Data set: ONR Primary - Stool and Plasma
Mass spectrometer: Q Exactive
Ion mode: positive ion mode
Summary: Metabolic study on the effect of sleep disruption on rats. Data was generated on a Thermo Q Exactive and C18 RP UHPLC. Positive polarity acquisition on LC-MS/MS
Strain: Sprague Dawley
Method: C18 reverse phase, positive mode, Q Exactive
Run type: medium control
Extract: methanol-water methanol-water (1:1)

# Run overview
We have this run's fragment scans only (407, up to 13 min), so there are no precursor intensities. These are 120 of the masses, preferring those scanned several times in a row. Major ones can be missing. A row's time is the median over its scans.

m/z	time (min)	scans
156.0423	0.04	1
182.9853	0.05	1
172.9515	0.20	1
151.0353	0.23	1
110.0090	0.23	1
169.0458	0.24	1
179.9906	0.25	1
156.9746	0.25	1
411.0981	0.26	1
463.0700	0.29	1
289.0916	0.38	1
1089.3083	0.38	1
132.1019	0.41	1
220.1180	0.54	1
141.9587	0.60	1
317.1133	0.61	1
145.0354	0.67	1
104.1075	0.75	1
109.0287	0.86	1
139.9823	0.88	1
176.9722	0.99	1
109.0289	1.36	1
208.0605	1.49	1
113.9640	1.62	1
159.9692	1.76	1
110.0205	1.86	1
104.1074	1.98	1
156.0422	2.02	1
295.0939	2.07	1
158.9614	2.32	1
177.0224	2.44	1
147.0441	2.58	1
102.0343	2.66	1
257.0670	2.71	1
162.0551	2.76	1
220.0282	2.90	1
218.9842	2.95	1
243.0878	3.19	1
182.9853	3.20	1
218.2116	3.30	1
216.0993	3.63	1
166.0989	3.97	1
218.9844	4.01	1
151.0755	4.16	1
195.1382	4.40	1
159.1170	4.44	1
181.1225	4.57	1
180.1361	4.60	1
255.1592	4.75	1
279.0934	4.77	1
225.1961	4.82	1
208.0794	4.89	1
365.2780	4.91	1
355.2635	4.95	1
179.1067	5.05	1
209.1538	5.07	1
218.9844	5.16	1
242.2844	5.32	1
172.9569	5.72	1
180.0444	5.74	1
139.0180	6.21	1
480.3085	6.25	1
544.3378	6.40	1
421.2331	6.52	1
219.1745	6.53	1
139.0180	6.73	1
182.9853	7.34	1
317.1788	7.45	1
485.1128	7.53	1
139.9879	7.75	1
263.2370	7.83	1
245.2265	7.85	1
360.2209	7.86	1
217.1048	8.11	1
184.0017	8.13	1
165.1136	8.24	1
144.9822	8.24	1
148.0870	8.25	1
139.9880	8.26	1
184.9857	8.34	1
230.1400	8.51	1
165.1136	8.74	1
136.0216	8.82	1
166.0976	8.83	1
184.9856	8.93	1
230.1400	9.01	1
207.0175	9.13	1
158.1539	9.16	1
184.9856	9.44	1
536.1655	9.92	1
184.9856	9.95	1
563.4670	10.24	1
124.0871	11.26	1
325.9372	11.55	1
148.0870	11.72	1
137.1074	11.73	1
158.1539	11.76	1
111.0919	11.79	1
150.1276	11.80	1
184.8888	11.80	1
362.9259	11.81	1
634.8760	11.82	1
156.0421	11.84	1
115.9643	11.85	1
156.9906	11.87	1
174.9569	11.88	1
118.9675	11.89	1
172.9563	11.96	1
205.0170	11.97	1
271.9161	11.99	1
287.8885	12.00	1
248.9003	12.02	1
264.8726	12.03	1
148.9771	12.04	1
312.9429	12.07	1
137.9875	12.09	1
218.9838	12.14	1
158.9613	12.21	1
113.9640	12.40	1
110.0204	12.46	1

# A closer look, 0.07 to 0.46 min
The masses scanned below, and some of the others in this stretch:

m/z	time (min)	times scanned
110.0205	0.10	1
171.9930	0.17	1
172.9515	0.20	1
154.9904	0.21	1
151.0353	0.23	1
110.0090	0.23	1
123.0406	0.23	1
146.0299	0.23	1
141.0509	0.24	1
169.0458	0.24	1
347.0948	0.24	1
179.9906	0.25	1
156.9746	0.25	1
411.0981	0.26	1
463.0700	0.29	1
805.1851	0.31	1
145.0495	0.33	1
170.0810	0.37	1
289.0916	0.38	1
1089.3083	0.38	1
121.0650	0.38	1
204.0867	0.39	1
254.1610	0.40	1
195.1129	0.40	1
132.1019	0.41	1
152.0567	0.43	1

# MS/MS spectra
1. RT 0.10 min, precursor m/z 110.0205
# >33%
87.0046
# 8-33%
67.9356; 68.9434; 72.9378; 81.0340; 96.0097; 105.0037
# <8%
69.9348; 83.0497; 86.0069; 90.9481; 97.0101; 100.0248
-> Reads as inorganic or metal-containing ion. A better scan would help confirm this.

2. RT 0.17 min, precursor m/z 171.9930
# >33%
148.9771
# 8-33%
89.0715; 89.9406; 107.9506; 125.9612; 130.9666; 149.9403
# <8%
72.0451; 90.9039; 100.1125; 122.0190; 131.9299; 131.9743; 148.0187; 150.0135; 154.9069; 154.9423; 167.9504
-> Reads as inorganic or metal-containing ion.

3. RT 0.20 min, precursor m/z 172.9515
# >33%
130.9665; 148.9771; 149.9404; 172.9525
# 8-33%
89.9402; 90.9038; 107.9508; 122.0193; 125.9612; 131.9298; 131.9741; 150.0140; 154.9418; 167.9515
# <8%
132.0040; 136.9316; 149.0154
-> Reads as inorganic or metal-containing ion.

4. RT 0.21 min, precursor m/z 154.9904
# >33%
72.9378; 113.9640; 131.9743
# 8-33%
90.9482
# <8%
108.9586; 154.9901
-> Reads as inorganic or metal-containing ion.

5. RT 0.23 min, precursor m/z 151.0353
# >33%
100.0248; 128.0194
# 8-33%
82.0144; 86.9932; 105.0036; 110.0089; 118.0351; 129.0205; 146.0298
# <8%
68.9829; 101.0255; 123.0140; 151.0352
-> Likely magnesium adduct ion: MgC5H7N2O2+.

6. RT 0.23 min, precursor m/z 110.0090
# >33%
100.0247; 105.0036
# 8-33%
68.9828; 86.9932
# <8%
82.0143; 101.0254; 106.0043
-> Likely magnesium adduct ion: MgC3H4NO2+.

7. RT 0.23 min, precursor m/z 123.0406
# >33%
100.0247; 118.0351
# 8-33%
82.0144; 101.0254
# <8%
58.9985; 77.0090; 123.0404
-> Likely magnesium adduct ion: MgC4H7N2O+.

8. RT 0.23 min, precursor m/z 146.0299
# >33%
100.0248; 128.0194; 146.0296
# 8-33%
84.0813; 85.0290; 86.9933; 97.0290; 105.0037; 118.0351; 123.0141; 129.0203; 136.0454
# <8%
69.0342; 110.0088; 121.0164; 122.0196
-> Likely magnesium adduct ion: MgC3H8NO4+.

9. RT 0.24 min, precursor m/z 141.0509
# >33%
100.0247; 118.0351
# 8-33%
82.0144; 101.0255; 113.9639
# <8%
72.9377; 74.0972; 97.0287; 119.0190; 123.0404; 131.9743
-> Likely magnesium adduct ion: MgC4H9N2O2+.

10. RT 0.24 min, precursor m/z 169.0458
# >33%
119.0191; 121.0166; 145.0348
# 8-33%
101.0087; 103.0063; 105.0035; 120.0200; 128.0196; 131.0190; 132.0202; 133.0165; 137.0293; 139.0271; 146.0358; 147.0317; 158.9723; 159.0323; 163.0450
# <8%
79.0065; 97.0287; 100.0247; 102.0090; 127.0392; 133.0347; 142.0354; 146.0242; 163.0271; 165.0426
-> Likely magnesium adduct ion: MgC5H9N2O3+. A better scan would help confirm this.

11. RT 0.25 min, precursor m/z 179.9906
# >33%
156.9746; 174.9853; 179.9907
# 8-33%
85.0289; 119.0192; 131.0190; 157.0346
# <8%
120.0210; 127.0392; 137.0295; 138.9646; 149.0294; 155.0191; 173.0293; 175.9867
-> Reads as inorganic or metal-containing ion. A better scan would help confirm this.

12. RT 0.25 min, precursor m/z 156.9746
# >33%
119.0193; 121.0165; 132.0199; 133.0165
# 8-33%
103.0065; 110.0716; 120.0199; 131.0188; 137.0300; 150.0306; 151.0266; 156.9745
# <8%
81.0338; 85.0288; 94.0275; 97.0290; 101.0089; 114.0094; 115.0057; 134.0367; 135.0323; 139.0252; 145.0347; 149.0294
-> No confident formula. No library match.

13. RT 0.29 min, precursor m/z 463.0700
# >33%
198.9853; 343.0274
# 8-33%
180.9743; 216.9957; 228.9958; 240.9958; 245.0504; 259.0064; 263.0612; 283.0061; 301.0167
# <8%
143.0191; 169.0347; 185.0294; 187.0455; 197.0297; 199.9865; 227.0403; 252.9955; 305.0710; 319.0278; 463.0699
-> Neutral losses: C6H10O5 to 301.0167, C6H12O6 to 283.0061. Tentative formulas, best first: C15H20NaO15+ 0.28. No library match.

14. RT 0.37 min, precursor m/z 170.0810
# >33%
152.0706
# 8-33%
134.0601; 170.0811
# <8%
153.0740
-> [M+H]+ of C8H11NO3, probably pyridoxine, Cc1ncc(CO)c(CO)c1O.
Chance of each structure for C8H11NO3 [M+H]+:
- pyridoxine, Cc1ncc(CO)c(CO)c1O 0.79
- none of these 0.21
Fragment ions:
- 134.0601 = C8H8NO+ loss of 2 H2O
- 152.0706 = C8H10NO2+ loss of H2O
- 170.0811 = precursor

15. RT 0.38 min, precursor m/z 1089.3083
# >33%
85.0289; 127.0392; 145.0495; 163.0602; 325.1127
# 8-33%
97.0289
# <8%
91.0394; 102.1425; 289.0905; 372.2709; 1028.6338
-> No confident formula. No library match.

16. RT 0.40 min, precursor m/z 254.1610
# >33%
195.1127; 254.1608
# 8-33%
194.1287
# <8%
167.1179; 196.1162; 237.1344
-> Tentatively Verpacamide A, NC(N)=NCCCC1NC(=O)C2CCCN2C1=O or a related isomer (C11H19N5O2, [M+H]+). Class: Carboxylic acids and derivatives.
Fragment ions:
- 167.1179 = C9H15N2O+ loss of C2H5N3O
- 194.1287 = C10H16N3O+ loss of CH4N2O
- 195.1127 = C10H15N2O2+ loss of CH5N3
- 237.1344 = C11H17N4O2+ loss of NH3
- 254.1608 = precursor

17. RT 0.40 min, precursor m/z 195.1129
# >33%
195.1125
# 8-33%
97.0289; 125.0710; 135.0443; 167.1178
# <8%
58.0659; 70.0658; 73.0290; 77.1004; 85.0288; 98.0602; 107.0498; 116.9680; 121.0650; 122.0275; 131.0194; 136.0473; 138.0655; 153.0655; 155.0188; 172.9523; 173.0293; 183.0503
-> Tentatively O=C1C2CCCN2C(=O)C2CCCN12 or a related isomer (C10H14N2O2, [M+H]+). Class: Carboxylic acids and derivatives.
Fragment ions:
- 58.0659 = C3H8N+
- 70.0658 = C4H8N+
- 73.0290 = C3H5O2+
- 85.0288 = C4H5O2+
- 97.0289 = C5H5O2+ loss of C5H10N2
- 98.0602 = C5H8NO+ loss of C5H7NO
- 107.0498 = C7H7O+ loss of C3H8N2O
- 121.0650 = C8H9O+ loss of C2H6N2O
- 125.0710 = C6H9N2O+ loss of C4H6O
- 135.0443 = C8H7O2+ loss of C2H8N2
- 153.0655 = C7H9N2O2+ loss of C3H6
- 167.1178 = C9H15N2O+ loss of CO
- 195.1125 = precursor

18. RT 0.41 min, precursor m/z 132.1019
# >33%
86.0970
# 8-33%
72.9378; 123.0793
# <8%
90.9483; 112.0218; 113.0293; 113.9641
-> Tentatively Leucine, CC(C)CC(N)C(=O)O or a related isomer (C6H13NO2, [M+H]+).
Fragment ions:
- 86.0970 = C5H12N+ loss of CH2O2

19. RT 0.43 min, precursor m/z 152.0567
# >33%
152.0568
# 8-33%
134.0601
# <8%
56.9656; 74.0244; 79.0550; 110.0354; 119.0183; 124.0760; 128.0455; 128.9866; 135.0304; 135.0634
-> Composition C5H6N5O+; not identified further.

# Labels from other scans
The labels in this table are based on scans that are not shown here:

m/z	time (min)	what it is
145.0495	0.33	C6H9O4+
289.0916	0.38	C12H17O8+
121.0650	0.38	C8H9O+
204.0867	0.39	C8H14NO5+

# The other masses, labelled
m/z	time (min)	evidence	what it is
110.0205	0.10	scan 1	probably an inorganic or metal-containing ion
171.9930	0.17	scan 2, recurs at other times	probably an inorganic or metal-containing ion (perhaps background, or a peak's tail)
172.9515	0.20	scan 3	probably an inorganic or metal-containing ion
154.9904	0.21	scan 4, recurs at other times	probably an inorganic or metal-containing ion (perhaps background, or a peak's tail)
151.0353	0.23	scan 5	probably a magnesium adduct ion
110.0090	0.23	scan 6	probably a magnesium adduct ion
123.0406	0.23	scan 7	probably a magnesium adduct ion
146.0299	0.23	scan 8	probably a magnesium adduct ion
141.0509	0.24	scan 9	probably a magnesium adduct ion
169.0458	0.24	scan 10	probably a magnesium adduct ion
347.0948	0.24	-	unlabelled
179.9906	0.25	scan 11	probably an inorganic or metal-containing ion
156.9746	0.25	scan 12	unlabelled
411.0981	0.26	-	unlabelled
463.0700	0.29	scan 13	unlabelled
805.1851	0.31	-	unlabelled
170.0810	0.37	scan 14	likely pyridoxine, C8H11NO3 [M+H]+
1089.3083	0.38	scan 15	unlabelled
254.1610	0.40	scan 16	tentatively Verpacamide A or an isomer, C11H19N5O2 [M+H]+
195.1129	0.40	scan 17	tentatively O=C1C2CCCN2C(=O)C2CCCN12 or an isomer, C10H14N2O2 [M+H]+
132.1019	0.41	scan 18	tentatively Leucine or an isomer, C6H13NO2 [M+H]+
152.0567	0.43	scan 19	probably C5H6N5O+